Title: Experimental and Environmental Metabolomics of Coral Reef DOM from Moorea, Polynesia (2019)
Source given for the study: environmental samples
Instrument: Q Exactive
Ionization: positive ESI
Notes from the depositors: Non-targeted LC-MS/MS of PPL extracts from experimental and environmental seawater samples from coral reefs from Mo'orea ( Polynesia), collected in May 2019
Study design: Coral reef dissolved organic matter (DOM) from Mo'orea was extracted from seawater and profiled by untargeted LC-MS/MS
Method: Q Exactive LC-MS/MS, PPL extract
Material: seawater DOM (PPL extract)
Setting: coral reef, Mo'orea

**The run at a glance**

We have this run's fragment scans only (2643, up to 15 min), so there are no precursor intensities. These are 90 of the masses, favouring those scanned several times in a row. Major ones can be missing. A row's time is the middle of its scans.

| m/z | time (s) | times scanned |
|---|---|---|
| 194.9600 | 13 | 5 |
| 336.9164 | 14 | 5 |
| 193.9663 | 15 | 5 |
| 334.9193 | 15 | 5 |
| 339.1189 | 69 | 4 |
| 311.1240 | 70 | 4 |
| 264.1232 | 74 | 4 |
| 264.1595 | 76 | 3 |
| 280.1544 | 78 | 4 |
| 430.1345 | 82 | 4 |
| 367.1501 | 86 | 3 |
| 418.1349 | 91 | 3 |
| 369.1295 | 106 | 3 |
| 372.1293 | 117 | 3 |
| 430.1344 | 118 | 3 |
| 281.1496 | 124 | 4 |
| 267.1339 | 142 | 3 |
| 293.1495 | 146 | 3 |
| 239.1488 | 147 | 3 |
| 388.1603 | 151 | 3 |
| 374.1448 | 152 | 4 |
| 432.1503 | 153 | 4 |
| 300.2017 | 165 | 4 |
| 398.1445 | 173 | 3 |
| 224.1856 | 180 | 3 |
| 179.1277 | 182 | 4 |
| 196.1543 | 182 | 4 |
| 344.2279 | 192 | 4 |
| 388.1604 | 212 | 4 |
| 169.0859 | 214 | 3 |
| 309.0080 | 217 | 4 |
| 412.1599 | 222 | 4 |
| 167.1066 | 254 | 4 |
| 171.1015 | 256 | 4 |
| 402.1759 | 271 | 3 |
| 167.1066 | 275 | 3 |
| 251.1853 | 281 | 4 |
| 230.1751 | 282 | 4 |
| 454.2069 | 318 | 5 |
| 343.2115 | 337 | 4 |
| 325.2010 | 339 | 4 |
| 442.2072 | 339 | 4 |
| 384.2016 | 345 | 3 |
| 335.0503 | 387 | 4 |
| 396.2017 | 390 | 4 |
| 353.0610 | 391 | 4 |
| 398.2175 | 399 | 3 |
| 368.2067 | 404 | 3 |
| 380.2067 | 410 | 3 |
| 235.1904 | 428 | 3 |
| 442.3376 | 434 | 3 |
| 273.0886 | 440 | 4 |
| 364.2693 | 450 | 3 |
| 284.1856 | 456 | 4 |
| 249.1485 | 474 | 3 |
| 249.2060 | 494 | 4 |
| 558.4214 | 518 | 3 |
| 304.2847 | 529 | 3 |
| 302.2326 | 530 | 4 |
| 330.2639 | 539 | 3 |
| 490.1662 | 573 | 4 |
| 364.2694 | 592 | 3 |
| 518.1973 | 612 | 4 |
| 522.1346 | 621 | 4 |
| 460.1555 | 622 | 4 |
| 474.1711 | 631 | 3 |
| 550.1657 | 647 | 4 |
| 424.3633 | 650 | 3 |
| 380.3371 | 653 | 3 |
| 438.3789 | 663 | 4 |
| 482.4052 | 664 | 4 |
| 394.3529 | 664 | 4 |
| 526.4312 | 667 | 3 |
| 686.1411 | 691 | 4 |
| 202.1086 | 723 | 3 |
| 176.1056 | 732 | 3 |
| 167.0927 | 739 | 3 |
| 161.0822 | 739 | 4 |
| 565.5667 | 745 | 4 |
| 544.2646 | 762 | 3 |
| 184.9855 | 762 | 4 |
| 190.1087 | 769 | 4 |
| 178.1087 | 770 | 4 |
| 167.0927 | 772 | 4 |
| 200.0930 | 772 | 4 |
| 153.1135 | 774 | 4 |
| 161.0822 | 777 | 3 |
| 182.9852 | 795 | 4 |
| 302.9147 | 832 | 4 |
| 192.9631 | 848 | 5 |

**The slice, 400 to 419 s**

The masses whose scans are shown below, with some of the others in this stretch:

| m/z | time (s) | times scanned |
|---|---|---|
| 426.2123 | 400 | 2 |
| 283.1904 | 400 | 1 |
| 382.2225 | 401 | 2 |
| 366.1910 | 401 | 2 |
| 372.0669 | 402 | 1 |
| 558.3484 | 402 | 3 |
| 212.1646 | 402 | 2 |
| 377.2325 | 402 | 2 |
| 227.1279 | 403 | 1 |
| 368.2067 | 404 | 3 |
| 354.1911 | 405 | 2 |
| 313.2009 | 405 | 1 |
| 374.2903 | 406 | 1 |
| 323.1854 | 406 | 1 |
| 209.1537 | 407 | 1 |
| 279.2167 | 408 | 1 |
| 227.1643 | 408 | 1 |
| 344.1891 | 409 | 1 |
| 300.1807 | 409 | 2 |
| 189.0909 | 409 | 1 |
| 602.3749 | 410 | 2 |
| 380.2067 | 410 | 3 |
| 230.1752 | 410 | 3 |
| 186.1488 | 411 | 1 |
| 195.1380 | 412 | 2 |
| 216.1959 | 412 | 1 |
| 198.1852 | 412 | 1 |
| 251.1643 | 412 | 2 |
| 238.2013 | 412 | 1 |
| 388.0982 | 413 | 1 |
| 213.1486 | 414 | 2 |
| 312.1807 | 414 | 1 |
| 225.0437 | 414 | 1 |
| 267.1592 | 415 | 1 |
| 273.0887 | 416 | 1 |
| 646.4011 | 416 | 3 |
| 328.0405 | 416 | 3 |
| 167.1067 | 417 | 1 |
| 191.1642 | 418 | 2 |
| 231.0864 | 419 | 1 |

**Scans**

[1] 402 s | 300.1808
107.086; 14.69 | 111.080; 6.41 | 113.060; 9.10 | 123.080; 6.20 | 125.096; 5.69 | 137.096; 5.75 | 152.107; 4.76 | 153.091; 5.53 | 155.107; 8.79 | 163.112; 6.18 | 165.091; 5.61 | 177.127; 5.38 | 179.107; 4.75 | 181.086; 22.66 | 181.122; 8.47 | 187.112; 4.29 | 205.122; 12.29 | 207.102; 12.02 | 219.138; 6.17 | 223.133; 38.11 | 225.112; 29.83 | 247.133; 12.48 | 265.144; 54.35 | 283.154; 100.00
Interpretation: C15H26NO5+; most likely C15H22O5 as [M+NH4]+. No structure assigned.

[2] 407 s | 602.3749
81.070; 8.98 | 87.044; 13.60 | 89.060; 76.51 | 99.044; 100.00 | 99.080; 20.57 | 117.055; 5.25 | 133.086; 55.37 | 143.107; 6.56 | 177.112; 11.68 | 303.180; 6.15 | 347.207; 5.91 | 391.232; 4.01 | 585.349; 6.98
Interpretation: Fragment formulas: 133.086 C6H13O3+, 99.044 C5H7O2+, 89.060 C4H9O2+. C27H56NO13+; most likely C27H52O13 as [M+NH4]+. No structure assigned.

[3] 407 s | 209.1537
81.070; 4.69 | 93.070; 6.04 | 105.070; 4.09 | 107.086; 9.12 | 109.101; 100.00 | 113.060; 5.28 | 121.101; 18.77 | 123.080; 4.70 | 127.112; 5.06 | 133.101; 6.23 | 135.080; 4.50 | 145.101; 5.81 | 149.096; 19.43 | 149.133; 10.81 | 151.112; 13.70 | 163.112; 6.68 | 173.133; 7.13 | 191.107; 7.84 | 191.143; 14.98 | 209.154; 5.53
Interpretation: Fragment formulas: 191.143 C13H19O+, 151.112 C10H15O+, 149.133 C11H17+, 149.096 C10H13O+, 121.101 C9H13+, 109.101 C8H13+. Ion formula C13H21O2+; adduct and structure open.

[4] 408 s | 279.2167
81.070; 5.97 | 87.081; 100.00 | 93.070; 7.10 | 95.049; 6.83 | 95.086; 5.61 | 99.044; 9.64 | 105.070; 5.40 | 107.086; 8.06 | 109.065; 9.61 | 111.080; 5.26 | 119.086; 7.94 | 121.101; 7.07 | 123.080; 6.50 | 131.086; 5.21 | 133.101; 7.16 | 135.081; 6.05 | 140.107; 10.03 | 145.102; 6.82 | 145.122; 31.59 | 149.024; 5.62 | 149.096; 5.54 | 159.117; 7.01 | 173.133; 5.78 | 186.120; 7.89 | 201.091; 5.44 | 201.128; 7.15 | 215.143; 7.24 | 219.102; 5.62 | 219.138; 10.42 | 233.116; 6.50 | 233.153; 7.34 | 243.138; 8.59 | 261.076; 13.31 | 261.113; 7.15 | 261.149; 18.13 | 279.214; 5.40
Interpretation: Fragments: 145.122 C8H17O2+, 87.081 C5H11O+. C14H31O5+; most likely C14H30O5 as [M+H]+. No structure assigned.
Structure candidates for C14H30O5 [M+H]+, most likely first:
- 0.12 CCOCC(C)OCC(C)OCC(C)OCC(C)O
- 0.10 2-[2-[2-(2-ethoxypropoxy)propoxy]propoxy]propan-1-ol, CCOC(C)COC(C)COC(C)COC(C)CO
- 0.78 none of these

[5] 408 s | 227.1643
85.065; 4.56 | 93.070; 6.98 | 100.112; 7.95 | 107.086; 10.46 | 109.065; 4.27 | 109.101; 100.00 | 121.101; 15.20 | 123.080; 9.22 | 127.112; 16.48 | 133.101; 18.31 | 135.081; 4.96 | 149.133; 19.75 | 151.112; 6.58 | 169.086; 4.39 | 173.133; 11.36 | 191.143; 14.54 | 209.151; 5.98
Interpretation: C13H23O3+; most likely C13H22O3 as [M+H]+. No structure assigned.

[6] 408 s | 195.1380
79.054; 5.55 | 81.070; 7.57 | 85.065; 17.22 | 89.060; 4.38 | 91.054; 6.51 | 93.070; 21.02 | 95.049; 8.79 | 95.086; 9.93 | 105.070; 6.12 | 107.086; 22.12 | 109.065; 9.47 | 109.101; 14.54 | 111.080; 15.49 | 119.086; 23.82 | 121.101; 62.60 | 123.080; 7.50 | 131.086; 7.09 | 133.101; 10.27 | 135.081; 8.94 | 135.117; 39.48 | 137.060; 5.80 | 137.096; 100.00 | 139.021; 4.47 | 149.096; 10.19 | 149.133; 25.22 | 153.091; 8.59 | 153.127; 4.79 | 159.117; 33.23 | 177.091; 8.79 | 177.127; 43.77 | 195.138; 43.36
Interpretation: Fragments: 137.096 C9H13O+, 121.101 C9H13+. Ion formula C12H19O2+; adduct and structure open.

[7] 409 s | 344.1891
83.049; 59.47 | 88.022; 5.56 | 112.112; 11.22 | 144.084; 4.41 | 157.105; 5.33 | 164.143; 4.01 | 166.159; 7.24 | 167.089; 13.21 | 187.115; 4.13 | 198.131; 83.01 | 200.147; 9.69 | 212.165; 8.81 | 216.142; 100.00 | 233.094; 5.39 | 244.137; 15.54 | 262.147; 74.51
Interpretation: Assigned ions: 216.142 C11H22NOS+, 198.131 C11H20NS+. C17H30NO4S+; most likely C17H29NO4S as [M+H]+. No structure assigned.

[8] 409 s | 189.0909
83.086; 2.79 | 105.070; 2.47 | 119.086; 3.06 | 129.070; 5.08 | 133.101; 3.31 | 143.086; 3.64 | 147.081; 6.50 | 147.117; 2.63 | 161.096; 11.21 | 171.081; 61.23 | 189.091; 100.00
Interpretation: Peaks explained: 171.081 C12H11O+, 161.096 C11H13O+, 147.081 C10H11O+, 129.070 C10H9+. Ion formula C12H13O2+; adduct and structure open.

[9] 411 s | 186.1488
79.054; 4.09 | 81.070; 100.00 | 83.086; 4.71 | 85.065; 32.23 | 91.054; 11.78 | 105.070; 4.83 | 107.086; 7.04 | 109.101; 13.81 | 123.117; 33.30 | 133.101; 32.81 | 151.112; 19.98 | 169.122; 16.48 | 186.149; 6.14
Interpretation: Peaks explained: 169.122 C10H17O2+, 151.112 C10H15O+, 133.101 C10H13+, 123.117 C9H15+, 85.065 C5H9O+, 81.070 C6H9+. Ion formula C10H20NO2+; adduct and structure open.

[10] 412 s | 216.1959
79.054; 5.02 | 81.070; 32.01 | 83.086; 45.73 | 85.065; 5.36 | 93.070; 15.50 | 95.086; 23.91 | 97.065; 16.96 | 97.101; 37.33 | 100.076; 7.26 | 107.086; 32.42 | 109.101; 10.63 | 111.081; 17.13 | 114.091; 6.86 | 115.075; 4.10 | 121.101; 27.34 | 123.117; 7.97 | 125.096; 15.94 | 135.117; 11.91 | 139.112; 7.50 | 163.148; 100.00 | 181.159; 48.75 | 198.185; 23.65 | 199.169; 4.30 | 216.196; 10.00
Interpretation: Assigned ions: 181.159 C12H21O+, 163.148 C12H19+, 107.086 C8H11+, 97.101 C7H13+, 83.086 C6H11+, 81.070 C6H9+. Ion formula C12H26NO2+; adduct and structure open.

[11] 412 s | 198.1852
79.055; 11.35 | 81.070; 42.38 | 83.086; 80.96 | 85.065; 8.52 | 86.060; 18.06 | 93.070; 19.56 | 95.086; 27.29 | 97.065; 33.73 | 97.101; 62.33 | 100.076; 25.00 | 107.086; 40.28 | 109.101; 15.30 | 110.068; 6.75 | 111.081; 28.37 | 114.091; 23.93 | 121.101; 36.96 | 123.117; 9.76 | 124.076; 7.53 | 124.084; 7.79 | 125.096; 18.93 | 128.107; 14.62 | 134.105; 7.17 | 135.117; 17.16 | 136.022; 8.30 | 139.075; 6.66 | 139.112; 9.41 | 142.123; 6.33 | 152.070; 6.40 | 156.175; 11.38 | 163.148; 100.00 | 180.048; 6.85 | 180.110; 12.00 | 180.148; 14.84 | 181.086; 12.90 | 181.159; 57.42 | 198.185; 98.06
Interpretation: Peaks explained: 163.148 C12H19+, 97.101 C7H13+, 83.086 C6H11+. Ion formula C12H24NO+; adduct and structure open.

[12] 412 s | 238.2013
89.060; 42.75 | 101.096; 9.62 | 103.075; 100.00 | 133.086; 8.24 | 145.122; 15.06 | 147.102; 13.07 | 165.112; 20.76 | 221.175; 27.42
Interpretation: Assigned ions: 221.175 C11H25O4+, 165.112 C7H17O4+, 145.122 C8H17O2+, 103.075 C5H11O2+, 101.096 C6H13O+, 89.060 C4H9O2+. Ion formula C11H28NO4+; adduct and structure open.

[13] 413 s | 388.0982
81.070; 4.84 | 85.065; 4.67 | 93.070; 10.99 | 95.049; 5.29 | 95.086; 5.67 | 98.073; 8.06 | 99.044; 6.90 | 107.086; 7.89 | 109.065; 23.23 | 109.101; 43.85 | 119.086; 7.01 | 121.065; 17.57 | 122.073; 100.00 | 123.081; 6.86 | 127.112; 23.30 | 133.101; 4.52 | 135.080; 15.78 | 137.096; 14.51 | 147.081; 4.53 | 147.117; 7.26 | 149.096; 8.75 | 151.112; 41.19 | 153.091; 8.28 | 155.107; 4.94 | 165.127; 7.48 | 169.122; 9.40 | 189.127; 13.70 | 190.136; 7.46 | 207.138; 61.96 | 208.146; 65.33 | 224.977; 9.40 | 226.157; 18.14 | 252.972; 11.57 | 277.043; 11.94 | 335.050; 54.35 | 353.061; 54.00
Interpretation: Formula candidates: C10H24NNaO11P+ 0.16. Mass differences fit H2O + NH3 to 353.061. Fragments with one fitting formula: 151.112 C10H15O+, 127.112 C8H15O+, 121.065 C8H9O+, 109.101 C8H13+, 109.065 C7H9O+.

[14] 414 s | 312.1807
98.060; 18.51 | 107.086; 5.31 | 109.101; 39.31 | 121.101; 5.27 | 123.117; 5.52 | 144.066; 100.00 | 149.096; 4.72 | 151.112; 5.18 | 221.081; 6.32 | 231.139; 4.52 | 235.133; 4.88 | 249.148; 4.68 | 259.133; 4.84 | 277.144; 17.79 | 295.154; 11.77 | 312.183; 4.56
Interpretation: Fragments: 277.144 C16H21O4+, 109.101 C8H13+. Ion formula C16H26NO5+; adduct and structure open.

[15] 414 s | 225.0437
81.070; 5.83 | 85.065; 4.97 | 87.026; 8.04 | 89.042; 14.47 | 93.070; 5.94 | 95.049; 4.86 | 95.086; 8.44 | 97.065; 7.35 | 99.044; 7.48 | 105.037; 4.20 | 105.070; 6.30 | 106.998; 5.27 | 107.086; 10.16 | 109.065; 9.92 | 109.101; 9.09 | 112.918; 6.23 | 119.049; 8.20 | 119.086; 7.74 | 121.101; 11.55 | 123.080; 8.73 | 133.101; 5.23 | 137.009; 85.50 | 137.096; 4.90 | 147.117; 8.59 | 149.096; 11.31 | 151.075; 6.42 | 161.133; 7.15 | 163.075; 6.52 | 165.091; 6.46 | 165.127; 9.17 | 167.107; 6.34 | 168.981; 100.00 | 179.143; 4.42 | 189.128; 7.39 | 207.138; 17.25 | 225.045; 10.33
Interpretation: Mass differences fit C4H8 to 168.981. Fragments with one fitting formula: 151.075 C9H11O2+, 109.065 C7H9O+, 105.070 C8H9+, 99.044 C5H7O2+, 97.065 C6H9O+.

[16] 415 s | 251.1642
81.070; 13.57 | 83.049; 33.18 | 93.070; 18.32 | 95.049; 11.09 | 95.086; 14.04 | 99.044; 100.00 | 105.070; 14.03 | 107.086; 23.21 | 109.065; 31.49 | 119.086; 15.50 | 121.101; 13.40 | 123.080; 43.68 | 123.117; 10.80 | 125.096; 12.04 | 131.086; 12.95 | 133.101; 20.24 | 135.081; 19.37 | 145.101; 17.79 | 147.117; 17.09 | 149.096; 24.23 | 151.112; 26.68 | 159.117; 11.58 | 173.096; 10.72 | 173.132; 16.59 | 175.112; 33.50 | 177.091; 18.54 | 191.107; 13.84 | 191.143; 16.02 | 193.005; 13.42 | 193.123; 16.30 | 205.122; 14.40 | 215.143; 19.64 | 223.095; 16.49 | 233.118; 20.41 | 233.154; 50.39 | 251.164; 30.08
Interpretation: Peaks explained: 233.154 C15H21O2+, 175.112 C12H15O+, 123.080 C8H11O+, 109.065 C7H9O+, 99.044 C5H7O2+, 83.049 C5H7O+. Ion formula C15H23O3+; adduct and structure open.

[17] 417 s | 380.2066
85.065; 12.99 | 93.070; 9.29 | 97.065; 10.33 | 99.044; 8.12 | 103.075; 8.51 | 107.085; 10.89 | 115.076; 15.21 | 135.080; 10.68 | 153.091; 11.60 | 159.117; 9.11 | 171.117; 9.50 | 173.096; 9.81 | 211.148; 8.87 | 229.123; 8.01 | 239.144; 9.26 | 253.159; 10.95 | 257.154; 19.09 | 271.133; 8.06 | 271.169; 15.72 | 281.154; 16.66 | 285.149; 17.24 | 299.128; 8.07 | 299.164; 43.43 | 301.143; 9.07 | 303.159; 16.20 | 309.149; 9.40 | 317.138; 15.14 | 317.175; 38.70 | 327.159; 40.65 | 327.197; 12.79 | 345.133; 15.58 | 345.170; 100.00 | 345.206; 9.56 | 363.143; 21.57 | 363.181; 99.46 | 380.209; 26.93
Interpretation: Peaks explained: 363.181 C20H27O6+, 345.170 C20H25O5+, 327.159 C20H23O4+, 299.164 C19H23O3+. C20H30NO6+; most likely C20H26O6 as [M+NH4]+. No structure assigned.

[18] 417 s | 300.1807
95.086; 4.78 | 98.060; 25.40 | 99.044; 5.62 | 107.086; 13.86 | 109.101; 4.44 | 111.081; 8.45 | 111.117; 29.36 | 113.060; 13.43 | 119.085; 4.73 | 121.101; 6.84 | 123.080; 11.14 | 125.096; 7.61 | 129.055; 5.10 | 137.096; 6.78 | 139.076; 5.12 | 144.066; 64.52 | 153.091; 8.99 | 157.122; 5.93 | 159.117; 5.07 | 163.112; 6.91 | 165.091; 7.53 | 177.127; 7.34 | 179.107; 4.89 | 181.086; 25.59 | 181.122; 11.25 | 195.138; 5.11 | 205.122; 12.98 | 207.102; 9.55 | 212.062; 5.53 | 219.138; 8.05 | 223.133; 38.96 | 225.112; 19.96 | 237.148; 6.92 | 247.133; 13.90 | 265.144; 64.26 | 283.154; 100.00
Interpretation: Assigned ions: 283.154 C15H23O5+, 144.066 C6H10NO3+. Ion formula C15H26NO5+; adduct and structure open. Class: Carboxylic acids and derivatives.

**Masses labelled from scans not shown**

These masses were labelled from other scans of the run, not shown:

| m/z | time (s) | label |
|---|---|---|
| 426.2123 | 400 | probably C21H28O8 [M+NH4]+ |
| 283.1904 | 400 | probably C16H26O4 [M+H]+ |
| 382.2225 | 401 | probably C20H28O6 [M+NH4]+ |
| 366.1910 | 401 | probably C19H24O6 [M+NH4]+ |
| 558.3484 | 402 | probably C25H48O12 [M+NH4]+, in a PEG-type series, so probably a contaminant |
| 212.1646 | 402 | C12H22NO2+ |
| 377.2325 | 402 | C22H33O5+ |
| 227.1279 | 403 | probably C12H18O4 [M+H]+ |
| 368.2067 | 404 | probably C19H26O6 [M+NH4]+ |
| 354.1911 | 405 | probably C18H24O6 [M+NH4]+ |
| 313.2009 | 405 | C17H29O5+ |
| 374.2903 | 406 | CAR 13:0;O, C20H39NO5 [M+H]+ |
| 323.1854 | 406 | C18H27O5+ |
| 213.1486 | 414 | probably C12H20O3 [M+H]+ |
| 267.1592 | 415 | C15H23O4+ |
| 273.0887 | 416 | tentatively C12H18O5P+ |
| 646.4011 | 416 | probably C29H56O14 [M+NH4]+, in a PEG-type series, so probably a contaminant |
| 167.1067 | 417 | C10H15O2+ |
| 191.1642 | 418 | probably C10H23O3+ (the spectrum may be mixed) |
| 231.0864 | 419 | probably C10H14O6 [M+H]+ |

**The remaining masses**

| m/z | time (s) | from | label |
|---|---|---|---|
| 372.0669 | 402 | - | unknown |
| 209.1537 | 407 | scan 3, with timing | probably [M+H-H2O]+ of the molecule that gives 227.1643 (C13H22O3) |
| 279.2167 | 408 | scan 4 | probably C14H30O5 [M+H]+ |
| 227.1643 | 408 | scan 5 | probably C13H22O3 [M+H]+ |
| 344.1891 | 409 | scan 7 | probably C17H29NO4S [M+H]+ |
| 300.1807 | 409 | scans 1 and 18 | probably C15H22O5 [M+NH4]+ |
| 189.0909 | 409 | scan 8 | C12H13O2+ |
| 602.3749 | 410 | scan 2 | probably C27H52O13 [M+NH4]+, in a PEG-type series, so probably a contaminant |
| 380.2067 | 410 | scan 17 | probably C20H26O6 [M+NH4]+ |
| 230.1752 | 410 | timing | probably [M+NH4]+ of the molecule that gives 213.1486 (C12H20O3) |
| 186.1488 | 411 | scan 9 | C10H20NO2+ |
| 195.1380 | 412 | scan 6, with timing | probably [M+H-H2O]+ of the molecule that gives 213.1486 (C12H20O3) |
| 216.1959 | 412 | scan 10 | C12H26NO2+ |
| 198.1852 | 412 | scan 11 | C12H24NO+ |
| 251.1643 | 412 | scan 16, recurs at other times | C15H23O3+ (perhaps background, or a peak's tail) |
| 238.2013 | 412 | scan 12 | C11H28NO4+ |
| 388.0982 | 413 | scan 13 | unknown |
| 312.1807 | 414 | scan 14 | C16H26NO5+ |
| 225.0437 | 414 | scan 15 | unknown |
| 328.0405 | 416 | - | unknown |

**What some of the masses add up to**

- At 408 s, 2 masses probably come from one molecule, C13H22O3: 227.1643 [M+H]+ and 209.1537 [M+H-H2O]+.
- At 414 s, 3 masses probably come from one molecule, C12H20O3: 213.1486 [M+H]+, 230.1752 [M+NH4]+ and 195.1380 [M+H-H2O]+.